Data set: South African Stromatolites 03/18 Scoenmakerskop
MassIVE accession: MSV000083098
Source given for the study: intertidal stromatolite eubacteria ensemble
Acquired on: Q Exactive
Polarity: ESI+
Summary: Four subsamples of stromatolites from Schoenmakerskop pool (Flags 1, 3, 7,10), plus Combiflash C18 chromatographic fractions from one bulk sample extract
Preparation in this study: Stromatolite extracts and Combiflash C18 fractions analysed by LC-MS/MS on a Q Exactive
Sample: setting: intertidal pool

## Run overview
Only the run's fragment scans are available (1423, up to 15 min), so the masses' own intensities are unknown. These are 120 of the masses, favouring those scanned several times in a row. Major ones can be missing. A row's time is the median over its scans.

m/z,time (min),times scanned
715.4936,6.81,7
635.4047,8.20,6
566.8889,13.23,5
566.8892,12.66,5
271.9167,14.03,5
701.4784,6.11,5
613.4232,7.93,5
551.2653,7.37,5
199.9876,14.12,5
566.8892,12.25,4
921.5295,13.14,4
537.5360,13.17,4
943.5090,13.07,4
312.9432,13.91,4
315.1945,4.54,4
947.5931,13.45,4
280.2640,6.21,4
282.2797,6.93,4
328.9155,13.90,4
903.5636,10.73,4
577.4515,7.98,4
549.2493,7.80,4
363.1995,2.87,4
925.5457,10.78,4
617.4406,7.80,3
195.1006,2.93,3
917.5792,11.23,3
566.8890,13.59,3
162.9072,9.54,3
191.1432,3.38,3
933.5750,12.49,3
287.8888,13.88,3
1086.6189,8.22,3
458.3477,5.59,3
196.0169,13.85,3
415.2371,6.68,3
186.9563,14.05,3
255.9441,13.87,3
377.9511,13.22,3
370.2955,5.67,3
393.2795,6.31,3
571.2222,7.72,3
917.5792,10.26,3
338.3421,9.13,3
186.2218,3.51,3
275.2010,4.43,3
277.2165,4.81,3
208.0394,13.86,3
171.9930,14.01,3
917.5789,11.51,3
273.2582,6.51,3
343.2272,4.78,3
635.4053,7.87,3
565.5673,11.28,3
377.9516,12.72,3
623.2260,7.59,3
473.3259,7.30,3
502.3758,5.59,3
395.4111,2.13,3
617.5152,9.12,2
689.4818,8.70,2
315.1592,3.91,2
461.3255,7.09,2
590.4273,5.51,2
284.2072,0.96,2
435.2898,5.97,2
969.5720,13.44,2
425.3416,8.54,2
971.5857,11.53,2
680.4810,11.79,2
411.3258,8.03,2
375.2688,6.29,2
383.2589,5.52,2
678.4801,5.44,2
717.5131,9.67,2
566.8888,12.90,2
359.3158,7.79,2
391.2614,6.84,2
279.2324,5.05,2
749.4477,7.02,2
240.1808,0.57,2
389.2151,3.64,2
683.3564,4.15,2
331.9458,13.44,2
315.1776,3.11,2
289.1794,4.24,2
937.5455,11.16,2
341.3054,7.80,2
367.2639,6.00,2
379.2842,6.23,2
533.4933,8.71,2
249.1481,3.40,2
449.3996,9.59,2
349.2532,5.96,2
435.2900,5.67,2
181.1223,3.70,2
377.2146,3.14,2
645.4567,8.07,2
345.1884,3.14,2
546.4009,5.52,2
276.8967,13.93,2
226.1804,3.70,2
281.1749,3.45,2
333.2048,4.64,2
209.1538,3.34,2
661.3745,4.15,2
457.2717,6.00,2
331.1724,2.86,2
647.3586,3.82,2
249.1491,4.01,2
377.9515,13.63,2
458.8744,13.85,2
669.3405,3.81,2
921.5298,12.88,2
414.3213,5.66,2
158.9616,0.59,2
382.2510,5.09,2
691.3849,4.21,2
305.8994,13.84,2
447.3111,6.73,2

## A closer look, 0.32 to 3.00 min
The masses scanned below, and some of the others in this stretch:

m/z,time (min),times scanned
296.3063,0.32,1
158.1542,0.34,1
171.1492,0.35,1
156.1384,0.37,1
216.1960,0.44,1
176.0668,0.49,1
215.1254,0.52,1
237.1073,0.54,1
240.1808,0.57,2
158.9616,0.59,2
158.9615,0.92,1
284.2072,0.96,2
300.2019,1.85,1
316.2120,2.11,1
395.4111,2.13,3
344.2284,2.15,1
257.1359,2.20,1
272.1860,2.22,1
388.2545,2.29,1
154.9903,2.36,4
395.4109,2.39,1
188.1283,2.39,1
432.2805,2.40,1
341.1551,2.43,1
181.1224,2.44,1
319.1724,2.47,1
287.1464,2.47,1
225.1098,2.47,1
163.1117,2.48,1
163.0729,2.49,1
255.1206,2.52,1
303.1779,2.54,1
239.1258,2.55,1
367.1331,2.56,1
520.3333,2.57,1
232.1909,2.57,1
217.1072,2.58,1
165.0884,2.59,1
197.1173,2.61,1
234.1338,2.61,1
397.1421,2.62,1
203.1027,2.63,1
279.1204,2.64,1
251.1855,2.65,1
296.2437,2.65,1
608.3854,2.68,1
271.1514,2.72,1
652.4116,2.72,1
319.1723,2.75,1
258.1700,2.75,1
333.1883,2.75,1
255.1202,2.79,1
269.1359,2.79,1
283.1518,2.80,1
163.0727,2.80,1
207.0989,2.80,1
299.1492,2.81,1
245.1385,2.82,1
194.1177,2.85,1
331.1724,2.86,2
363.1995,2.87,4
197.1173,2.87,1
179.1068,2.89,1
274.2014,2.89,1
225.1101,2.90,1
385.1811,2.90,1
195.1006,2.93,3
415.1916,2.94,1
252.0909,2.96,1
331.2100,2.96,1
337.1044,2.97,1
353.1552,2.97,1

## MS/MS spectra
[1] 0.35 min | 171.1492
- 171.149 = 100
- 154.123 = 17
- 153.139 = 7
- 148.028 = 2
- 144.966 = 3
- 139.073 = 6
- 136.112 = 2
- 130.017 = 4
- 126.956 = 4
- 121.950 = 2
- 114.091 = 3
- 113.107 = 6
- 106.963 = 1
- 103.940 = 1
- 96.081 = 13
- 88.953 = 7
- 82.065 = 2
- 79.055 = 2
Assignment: Likely formula C9H18N2O ([M+H]+, ion C9H19N2O+).
Peaks: 79.055 C6H7+; 82.065 C5H8N+ (C4H11NO lost); 96.081 C6H10N+ (C3H9NO lost); 113.107 C6H13N2+ (C3H6O lost); 114.091 C6H12NO+ (C3H7N lost); 136.112 C9H14N+ (H2O + NH3 lost); 153.139 C9H17N2+ (H2O lost); 154.123 C9H16NO+ (NH3 lost); 171.149 C9H19N2O+ (precursor)

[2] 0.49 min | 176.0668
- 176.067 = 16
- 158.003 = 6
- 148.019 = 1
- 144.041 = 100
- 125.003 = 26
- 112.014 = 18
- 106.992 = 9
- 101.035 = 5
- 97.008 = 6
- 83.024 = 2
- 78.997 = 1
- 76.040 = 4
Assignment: Likely formula C5H9N3O4 ([M+H]+, ion C5H10N3O4+).
Candidates for C5H9N3O4 [M+H]+, with the chance of each: methyl N-(N-methoxycarbonylcarbamimidoyl)carbamate, COC(=O)NC(=N)NC(=O)OC 0.20; methyl N-[(2-aminoacetyl)carbamoyl]carbamate, COC(=O)NC(=O)NC(=O)CN 0.11; none of these 0.69
Peaks: 76.040 C2H6NO2+ (C3H4N2O2 lost); 101.035 C3H5N2O2+ (C2H5NO2 lost); 112.014 C3H2N3O2+; 144.041 C4H6N3O3+ (CH4O lost); 176.067 C5H10N3O4+ (precursor)

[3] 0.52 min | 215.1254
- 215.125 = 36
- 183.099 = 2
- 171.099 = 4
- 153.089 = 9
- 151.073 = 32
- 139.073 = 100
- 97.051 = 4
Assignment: [M+H]+ of C7H14N6O2; a weak lead is 2-N,4-N-bis(methoxymethyl)-1,3,5-triazine-2,4,6-triamine, COCNc1nc(N)nc(NCOC)n1 or something close to it.

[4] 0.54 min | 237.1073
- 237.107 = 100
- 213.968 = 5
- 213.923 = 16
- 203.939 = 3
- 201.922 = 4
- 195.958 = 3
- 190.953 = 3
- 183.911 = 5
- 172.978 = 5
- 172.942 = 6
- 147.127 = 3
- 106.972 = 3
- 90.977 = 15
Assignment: Appears at about the same time as scan 3, and the two masses fit one molecule, C7H14N6O2, as [M+H]+ there and [M+Na]+ here. So this ion is probably C7H14N6NaO2+.

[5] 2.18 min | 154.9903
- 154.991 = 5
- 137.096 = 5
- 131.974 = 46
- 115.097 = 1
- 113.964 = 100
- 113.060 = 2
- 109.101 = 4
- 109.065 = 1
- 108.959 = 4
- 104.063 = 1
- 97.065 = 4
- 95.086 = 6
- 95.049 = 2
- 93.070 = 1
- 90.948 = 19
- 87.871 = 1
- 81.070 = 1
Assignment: Probably not a sample metabolite as such: iron adduct ion, FeC4H7N2O+.

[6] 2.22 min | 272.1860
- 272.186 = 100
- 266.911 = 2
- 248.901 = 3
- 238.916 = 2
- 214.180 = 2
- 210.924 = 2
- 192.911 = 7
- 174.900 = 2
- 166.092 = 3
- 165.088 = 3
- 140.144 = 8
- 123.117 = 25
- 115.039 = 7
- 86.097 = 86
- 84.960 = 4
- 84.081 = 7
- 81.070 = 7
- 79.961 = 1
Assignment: Likely formula C14H25NO4 ([M+H]+, ion C14H26NO4+).
Candidates for C14H25NO4 [M+H]+, with the chance of each: CC1(C)CC(OC(=O)CCCC(=O)O)CC(C)(C)N1 0.13; none of these 0.87
Peaks: 81.070 C6H9+ (C8H17NO4 lost); 84.081 C5H10N+ (C9H16O4 lost); 86.097 C5H12N+ (C9H14O4 lost); 115.039 C5H7O3+ (C9H19NO lost); 123.117 C9H15+ (C5H11NO4 lost); 140.144 C9H18N+ (C5H8O4 lost); 272.186 C14H26NO4+ (precursor)

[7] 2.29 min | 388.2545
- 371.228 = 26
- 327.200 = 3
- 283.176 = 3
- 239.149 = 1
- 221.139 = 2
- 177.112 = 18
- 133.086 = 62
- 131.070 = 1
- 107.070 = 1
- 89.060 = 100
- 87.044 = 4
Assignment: Likely Octaethylene glycol, OCCOCCOCCOCCOCCOCCOCCOCCO (C16H34O9, [M+NH4]+). Class: Organooxygen compounds.
Candidates for C16H34O9 [M+NH4]+, with the chance of each: Octaethylene glycol, OCCOCCOCCOCCOCCOCCOCCOCCO 0.78; none of these 0.22
Peaks: 87.044 C4H7O2+; 89.060 C4H9O2+ (*CCOCCO); 133.086 C6H13O3+ (*CCOCCOCCO); 177.112 C8H17O4+ (*CCOCCOCCOCCO); 371.228 C16H35O9+ (NH3 lost)

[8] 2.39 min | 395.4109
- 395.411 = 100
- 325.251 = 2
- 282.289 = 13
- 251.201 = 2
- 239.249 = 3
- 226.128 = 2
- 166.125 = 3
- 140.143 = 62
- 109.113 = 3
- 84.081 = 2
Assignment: Likely HALS: 61260-55-7, CC1(C)CC(NCCCCCCNC2CC(C)(C)NC(C)(C)C2)CC(C)(C)N1 (C24H50N4, [M+H]+).
Candidates for C24H50N4 [M+H]+, with the chance of each: HALS: 61260-55-7, CC1(C)CC(NCCCCCCNC2CC(C)(C)NC(C)(C)C2)CC(C)(C)N1 0.73; CC1NC(C)(C)CC(NCCCCCCNC2CC(C)(C)NC(C)C2C)C1C 0.05; none of these 0.22
Peaks: 140.143 C9H18N+ (*C1CC(C)(C)NC(C)(C)C1); 239.249 C15H31N2+ (*CCCCCCNC1CC(C)(C)NC(C)(C)C1); 395.411 C24H51N4+ (precursor)

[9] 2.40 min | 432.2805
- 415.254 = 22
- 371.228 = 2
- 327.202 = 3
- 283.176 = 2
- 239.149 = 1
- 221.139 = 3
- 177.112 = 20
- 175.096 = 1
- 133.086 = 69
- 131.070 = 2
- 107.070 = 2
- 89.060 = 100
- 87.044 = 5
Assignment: Likely Nonaethylene glycol, OCCOCCOCCOCCOCCOCCOCCOCCOCCO (C18H38O10, [M+NH4]+). Class: Organooxygen compounds.
Candidates for C18H38O10 [M+NH4]+, with the chance of each: Nonaethylene glycol, OCCOCCOCCOCCOCCOCCOCCOCCOCCO 0.75; none of these 0.25
Peaks: 87.044 C4H7O2+; 89.060 C4H9O2+ (*CCOCCO); 133.086 C6H13O3+ (*CCOCCOCCO); 177.112 C8H17O4+ (*CCOCCOCCOCCO); 415.254 C18H39O10+ (NH3 lost)

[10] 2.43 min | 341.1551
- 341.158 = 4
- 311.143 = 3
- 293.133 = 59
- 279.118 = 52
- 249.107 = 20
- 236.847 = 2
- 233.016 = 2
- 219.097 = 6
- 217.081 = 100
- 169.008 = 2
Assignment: Best ion formula, uncertain: C11H22N6NaO5+.
Candidates for C11H22N6O5 [M+Na]+, with the chance of each: COCNc1nc(N(CO)COC)nc(N(CO)COC)n1 0.35; none of these 0.65
Peaks: 217.081 C6H11N5O4+•; 219.097 C7H12N6NaO+ (C4H10O4 lost); 249.107 C8H14N6NaO2+ (C3H8O3 lost); 279.118 C9H16N6NaO3+ (C2H6O2 lost); 293.133 C10H18N6NaO3+ (CH4O2 lost); 341.158 C11H22N6NaO5+ (precursor)

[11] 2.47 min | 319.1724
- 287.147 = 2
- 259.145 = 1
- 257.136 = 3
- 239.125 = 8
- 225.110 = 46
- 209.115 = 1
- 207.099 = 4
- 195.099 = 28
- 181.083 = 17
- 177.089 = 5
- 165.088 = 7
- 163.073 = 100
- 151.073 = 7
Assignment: [M+H]+ of C11H22N6O5; a weak lead is COCN(CO)c1nc(NCO)nc(N(COC)COC)n1 or something close to it.
Candidates for C11H22N6O5 [M+H]+, with the chance of each: COCN(CO)c1nc(NCO)nc(N(COC)COC)n1 0.30; COCNc1nc(N(CO)COC)nc(N(CO)COC)n1 0.24; none of these 0.46
Peaks: 163.073 C6H7N6+; 165.088 C6H9N6+; 225.110 C8H13N6O2+; 239.125 C9H15N6O2+

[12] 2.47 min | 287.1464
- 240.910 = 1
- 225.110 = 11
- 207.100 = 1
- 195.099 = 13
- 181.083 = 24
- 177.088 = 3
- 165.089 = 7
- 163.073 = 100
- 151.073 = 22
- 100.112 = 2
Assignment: Unknown.

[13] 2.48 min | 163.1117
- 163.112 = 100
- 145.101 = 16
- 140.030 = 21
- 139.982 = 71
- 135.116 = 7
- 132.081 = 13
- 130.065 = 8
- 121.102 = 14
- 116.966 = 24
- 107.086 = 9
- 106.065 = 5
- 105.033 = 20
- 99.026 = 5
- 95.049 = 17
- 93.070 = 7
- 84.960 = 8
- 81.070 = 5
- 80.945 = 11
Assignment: The ion is C11H15O+.

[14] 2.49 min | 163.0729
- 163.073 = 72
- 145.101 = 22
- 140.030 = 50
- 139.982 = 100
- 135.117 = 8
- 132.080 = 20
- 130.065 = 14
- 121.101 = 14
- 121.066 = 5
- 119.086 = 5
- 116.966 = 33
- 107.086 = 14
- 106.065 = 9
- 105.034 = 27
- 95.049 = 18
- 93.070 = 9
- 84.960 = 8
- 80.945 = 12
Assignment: Small ions: 107.086 C8H11+, 106.065 C7H8N+, 95.049 C6H7O+, 93.070 C7H9+.

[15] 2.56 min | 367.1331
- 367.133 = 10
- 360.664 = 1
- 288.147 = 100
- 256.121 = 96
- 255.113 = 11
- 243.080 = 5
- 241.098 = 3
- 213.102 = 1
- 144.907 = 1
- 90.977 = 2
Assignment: Formula candidates: C17H23N2O5S+, score 0.67. The first would be C17H22N2O5S as [M+H]+. Under C17H23N2O5S+: peaks explained: 255.113 C15H15N2O2+, 243.080 C10H15N2O3S+.

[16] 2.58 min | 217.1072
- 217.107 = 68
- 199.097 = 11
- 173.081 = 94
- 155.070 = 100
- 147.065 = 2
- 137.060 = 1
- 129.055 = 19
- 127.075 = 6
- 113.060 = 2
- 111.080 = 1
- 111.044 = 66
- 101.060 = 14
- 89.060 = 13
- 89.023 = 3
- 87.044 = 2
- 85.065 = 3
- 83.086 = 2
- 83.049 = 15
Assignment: The ion is C10H17O5+.
Peaks: 83.049 C5H7O+ (C5H10O4 lost); 89.060 C4H9O2+ (C6H8O3 lost); 101.060 C5H9O2+ (C5H8O3 lost); 111.044 C6H7O2+ (C4H10O3 lost); 127.075 C7H11O2+ (C3H6O3 lost); 129.055 C6H9O3+ (C4H8O2 lost); 155.070 C8H11O3+ (C2H6O2 lost); 173.081 C8H13O4+ (C2H4O lost); 199.097 C10H15O4+ (H2O lost); 217.107 C10H17O5+ (precursor)

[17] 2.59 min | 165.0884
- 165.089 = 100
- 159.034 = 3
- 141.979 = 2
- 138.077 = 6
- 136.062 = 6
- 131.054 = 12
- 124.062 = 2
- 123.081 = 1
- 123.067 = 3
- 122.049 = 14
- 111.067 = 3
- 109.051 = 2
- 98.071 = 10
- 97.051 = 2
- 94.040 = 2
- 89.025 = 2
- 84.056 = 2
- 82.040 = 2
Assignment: The ion is C6H9N6+.
Candidates for C6H10N6O [M+H-H2O]+, with the chance of each: dacarbazine, CN(C)N=Nc1[nH]cnc1C(N)=O 0.29; none of these 0.71
Peaks: 82.040 C3H4N3+ (C3H5N3 lost); 84.056 C3H6N3+ (C3H3N3 lost); 94.040 C4H4N3+ (C2H5N3 lost); 98.071 C4H8N3+ (C2HN3 lost); 109.051 C4H5N4+ (C2H4N2 lost); 111.067 C4H7N4+ (C2H2N2 lost); 123.067 C5H7N4+ (CH2N2 lost); 136.062 C5H6N5+ (CH3N lost); 138.077 C5H8N5+ (HCN lost); 165.089 C6H9N6+ (precursor)

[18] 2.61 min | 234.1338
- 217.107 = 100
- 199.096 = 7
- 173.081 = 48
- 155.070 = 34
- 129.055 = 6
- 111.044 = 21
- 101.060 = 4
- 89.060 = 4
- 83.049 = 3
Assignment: The ion is C10H20NO5+.
Peaks: 111.044 C6H7O2+; 129.055 C6H9O3+ (C4H11NO2 lost); 155.070 C8H11O3+; 173.081 C8H13O4+ (C2H7NO lost); 199.096 C10H15O4+ (H2O + NH3 lost); 217.107 C10H17O5+ (NH3 lost)

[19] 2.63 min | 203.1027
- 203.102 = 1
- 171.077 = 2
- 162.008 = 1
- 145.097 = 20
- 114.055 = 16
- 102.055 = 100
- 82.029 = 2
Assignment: The ion is C8H15N2O4+.
Peaks: 102.055 C4H8NO2+ (C4H7NO2 lost); 114.055 C5H8NO2+ (C3H7NO2 lost); 145.097 C6H13N2O2+ (C2H2O2 lost); 203.102 C8H15N2O4+ (precursor)

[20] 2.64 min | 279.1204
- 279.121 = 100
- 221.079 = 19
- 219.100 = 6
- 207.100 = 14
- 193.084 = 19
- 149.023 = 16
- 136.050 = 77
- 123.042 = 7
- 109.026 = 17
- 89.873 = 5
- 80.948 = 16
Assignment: Best ion formula, uncertain: C13H20NaO5+. Another ion of the same compound would help confirm this.
Peaks: 109.026 C4H6NaO2+ (C9H14O3 lost); 123.042 C5H8NaO2+ (C8H12O3 lost); 149.023 C8H5O3+; 193.084 C9H14NaO3+ (C4H6O2 lost); 207.100 C10H16NaO3+ (C3H4O2 lost); 219.100 C11H16NaO3+ (C2H4O2 lost); 221.079 C10H14NaO4+ (C3H6O lost); 279.121 C13H20NaO5+ (precursor)

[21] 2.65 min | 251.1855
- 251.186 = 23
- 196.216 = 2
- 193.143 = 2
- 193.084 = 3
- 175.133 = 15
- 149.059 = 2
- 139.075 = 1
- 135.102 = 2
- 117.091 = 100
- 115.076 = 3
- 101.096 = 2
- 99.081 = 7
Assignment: Likely formula C12H26O5 ([M+H]+, ion C12H27O5+). Class: Organooxygen compounds.
Candidates for C12H26O5 [M+H]+, with the chance of each: CC(O)COCC(C)OC(C)COCC(C)O 0.29; Tetrapropylene glycol, CC(O)COC(C)COC(C)COC(C)CO 0.18; CC(O)COC(C)COCC(C)OCC(C)O 0.17; 1-[2-[2-(2-hydroxypropoxy)propoxy]propoxy]propan-2-ol, CC(O)COCC(C)OCC(C)OCC(C)O 0.09; 3-[3-[3-(3-hydroxypropoxy)propoxy]propoxy]propan-1-ol, OCCCOCCCOCCCOCCCO 0.09; none of these 0.18
Peaks: 99.081 C6H11O+; 117.091 C6H13O2+ (C6H14O3 lost); 175.133 C9H19O3+ (C3H8O2 lost); 251.186 C12H27O5+ (precursor)

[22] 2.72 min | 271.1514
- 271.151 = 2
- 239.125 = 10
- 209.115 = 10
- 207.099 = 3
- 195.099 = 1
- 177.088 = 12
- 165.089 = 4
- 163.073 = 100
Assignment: Losses from the precursor: CH4O to 239.125.

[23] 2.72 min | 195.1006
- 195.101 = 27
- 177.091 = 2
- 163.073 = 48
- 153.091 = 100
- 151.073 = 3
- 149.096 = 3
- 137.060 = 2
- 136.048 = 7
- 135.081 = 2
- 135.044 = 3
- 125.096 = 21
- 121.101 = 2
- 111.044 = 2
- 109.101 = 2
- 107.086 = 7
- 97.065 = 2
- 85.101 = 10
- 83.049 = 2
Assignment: Losses from the precursor: C2H2O to 153.091. Small ions: 125.096 C8H13O+, 107.086 C8H11+, 85.101 C6H13+.

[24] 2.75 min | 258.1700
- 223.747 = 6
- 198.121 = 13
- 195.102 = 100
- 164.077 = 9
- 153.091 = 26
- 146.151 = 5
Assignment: Best ion formula, uncertain: C13H24NO4+.
Candidates for C13H20O4 [M+NH4]+, with the chance of each: ethyl 2-oxo-1-(3-oxobutyl)cyclohexane-1-carboxylate, CCOC(=O)C1(CCC(C)=O)CCCCC1=O 0.13; none of these 0.87
Peaks: 153.091 C9H13O2+ (C4H11NO2 lost); 195.102 C11H15O3+

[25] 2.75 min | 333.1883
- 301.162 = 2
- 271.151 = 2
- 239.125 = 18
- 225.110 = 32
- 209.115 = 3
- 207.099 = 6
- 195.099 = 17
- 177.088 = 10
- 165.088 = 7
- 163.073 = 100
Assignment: Likely formula C12H24N6O5 ([M+H]+, ion C12H25N6O5+).
Candidates for C12H24N6O5 [M+H]+, with the chance of each: COCN(COC)c1nc(NCO)nc(N(COC)COC)n1 0.47; COCNc1nc(N(CO)COC)nc(N(COC)COC)n1 0.30; none of these 0.23
Peaks: 163.073 C6H7N6+; 165.088 C6H9N6+; 177.088 C7H9N6+; 239.125 C9H15N6O2+

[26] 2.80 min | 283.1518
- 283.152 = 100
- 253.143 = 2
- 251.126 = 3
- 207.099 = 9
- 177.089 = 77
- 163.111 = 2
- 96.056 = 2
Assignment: Best ion formula, uncertain: C11H19N6O3+. Another ion of the same compound would help confirm this.
Peaks: 177.089 C7H9N6+ (C4H10O3 lost); 207.099 C8H11N6O+ (C3H8O2 lost); 283.152 C11H19N6O3+ (precursor)

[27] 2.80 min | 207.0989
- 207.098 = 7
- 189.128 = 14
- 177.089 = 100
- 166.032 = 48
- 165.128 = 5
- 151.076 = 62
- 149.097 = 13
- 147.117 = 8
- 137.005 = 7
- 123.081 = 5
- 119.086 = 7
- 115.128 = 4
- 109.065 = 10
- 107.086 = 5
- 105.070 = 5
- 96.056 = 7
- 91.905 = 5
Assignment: Losses from the precursor: CH2O to 177.089. Small ions: 151.076 C9H11O2+, 109.065 C7H9O+, 96.056 C4H6N3+.

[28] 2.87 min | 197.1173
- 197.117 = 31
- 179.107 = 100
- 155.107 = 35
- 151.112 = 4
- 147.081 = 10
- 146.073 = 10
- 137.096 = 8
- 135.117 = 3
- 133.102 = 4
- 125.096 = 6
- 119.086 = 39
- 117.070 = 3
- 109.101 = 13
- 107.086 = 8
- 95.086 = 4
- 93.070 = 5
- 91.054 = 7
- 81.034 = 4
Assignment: The ion is C11H17O3+.
Peaks: 91.054 C7H7+ (C4H10O3 lost); 93.070 C7H9+ (C4H8O3 lost); 107.086 C8H11+ (C3H6O3 lost); 109.101 C8H13+ (C3H4O3 lost); 119.086 C9H11+ (C2H6O3 lost); 125.096 C8H13O+ (C3H4O2 lost); 137.096 C9H13O+ (C2H4O2 lost); 147.081 C10H11O+; 151.112 C10H15O+ (CH2O2 lost); 155.107 C9H15O2+ (C2H2O lost); 179.107 C11H15O2+ (H2O lost); 197.117 C11H17O3+ (precursor)

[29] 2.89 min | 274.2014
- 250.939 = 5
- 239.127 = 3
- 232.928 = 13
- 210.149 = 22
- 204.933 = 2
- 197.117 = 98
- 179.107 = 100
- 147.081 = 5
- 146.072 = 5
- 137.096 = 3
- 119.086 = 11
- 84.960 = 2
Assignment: Best ion formula, uncertain: C14H28NO4+.
Peaks: 119.086 C9H11+; 147.081 C10H11O+; 179.107 C11H15O2+; 197.117 C11H17O3+; 210.149 C12H20NO2+

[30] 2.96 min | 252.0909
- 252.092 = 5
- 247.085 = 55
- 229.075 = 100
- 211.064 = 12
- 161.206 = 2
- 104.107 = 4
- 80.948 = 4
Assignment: Likely metal adduct ion.

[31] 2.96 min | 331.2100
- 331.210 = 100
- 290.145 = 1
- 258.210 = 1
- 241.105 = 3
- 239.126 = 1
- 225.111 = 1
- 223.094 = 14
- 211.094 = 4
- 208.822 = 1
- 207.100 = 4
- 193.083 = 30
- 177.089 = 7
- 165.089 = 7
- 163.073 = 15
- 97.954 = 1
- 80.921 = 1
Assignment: The ion is C15H32NaO6+. Another ion of the same compound would help confirm this.

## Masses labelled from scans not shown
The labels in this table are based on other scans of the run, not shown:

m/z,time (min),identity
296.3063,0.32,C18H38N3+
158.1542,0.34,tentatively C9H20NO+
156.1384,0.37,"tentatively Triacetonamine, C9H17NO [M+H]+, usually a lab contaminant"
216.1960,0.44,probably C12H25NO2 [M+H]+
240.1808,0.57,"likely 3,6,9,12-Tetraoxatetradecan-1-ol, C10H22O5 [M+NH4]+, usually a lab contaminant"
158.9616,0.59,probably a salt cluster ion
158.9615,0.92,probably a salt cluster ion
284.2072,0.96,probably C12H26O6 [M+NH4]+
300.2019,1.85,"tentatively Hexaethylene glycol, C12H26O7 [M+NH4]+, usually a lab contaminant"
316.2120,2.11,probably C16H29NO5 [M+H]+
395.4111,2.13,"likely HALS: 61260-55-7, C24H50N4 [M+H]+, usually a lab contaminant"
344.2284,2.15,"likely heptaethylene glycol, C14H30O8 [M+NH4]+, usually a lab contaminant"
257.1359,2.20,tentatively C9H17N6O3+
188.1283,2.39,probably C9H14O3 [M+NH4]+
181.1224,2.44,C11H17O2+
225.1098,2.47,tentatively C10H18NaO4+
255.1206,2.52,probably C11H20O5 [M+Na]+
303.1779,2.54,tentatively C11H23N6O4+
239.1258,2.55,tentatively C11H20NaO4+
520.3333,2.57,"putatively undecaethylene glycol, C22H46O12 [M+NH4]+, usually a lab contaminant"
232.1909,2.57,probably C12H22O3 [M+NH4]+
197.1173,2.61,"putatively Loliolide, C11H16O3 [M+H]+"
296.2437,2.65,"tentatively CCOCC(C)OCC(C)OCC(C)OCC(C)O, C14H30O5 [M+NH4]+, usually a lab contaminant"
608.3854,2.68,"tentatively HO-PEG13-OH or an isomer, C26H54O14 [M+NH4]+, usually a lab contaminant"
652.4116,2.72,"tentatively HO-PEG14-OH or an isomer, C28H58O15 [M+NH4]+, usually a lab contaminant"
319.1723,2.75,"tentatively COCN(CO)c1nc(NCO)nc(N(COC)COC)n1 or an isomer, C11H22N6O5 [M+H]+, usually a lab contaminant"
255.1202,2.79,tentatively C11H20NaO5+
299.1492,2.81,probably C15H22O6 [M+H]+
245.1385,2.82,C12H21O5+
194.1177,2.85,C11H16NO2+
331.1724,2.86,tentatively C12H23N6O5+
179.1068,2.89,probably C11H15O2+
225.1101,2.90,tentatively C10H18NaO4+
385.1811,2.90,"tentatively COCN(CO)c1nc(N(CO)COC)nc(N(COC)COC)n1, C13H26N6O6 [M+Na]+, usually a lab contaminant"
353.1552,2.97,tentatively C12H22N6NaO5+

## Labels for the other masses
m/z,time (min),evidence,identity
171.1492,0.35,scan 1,probably C9H18N2O [M+H]+
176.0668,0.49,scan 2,probably C5H9N3O4 [M+H]+
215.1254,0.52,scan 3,"tentatively 2-N,4-N-bis(methoxymethyl)-1,3,5-triazine-2,4,6-triamine or an isomer, C7H14N6O2 [M+H]+, usually a lab contaminant"
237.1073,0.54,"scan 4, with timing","probably [M+Na]+ of the molecule that gives 215.1254 (C7H14N6O2), usually a lab contaminant"
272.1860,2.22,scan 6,probably C14H25NO4 [M+H]+
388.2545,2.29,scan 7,"likely Octaethylene glycol, C16H34O9 [M+NH4]+, usually a lab contaminant"
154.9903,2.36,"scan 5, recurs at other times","probably an iron adduct ion (perhaps background, or a peak's tail)"
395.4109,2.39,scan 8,"likely HALS: 61260-55-7, C24H50N4 [M+H]+, usually a lab contaminant"
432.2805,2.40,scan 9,"likely Nonaethylene glycol, C18H38O10 [M+NH4]+, usually a lab contaminant"
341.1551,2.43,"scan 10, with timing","probably [M+Na]+ of the molecule that gives 319.1724 (tentatively COCN(CO)c1nc(NCO)nc(N(COC)COC)n1 or an isomer), usually a lab contaminant"
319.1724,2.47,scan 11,"tentatively COCN(CO)c1nc(NCO)nc(N(COC)COC)n1 or an isomer, C11H22N6O5 [M+H]+, usually a lab contaminant"
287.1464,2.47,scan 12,unlabelled
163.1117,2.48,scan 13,probably C11H15O+
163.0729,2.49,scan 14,unlabelled
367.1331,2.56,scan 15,unlabelled
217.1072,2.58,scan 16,C10H17O5+
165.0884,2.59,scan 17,C6H9N6+
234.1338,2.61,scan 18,C10H20NO5+
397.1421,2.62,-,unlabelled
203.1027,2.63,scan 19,C8H15N2O4+
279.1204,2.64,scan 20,tentatively C13H20NaO5+
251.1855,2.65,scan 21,probably C12H26O5 [M+H]+
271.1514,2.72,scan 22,unlabelled
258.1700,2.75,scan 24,tentatively C13H24NO4+
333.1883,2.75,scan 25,probably C12H24N6O5 [M+H]+
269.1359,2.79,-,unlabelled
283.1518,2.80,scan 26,tentatively C11H19N6O3+
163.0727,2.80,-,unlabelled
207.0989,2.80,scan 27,unlabelled
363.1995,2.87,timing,"probably [M+H]+ of the molecule that gives 385.1811 (tentatively COCN(CO)c1nc(N(CO)COC)nc(N(COC)COC)n1), usually a lab contaminant"
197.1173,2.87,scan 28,C11H17O3+
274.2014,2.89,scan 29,tentatively C14H28NO4+
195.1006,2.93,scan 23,unlabelled
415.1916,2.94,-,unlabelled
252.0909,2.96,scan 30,probably a metal adduct ion
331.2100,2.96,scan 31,probably C15H32NaO6+
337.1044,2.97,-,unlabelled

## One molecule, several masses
- At 0.52 min, 2 masses probably come from one molecule, tentatively 2-N,4-N-bis(methoxymethyl)-1,3,5-triazine-2,4,6-triamine or an isomer (C7H14N6O2), usually a lab contaminant: 215.1254 [M+H]+ and 237.1073 [M+Na]+.
- At 2.47 min, 2 masses probably come from one molecule, tentatively COCN(CO)c1nc(NCO)nc(N(COC)COC)n1 or an isomer (C11H22N6O5), usually a lab contaminant: 319.1724 [M+H]+ and 341.1551 [M+Na]+.
- At 2.90 min, 2 masses probably come from one molecule, tentatively COCN(CO)c1nc(N(CO)COC)nc(N(COC)COC)n1 (C13H26N6O6), usually a lab contaminant: 385.1811 [M+Na]+ and 363.1995 [M+H]+.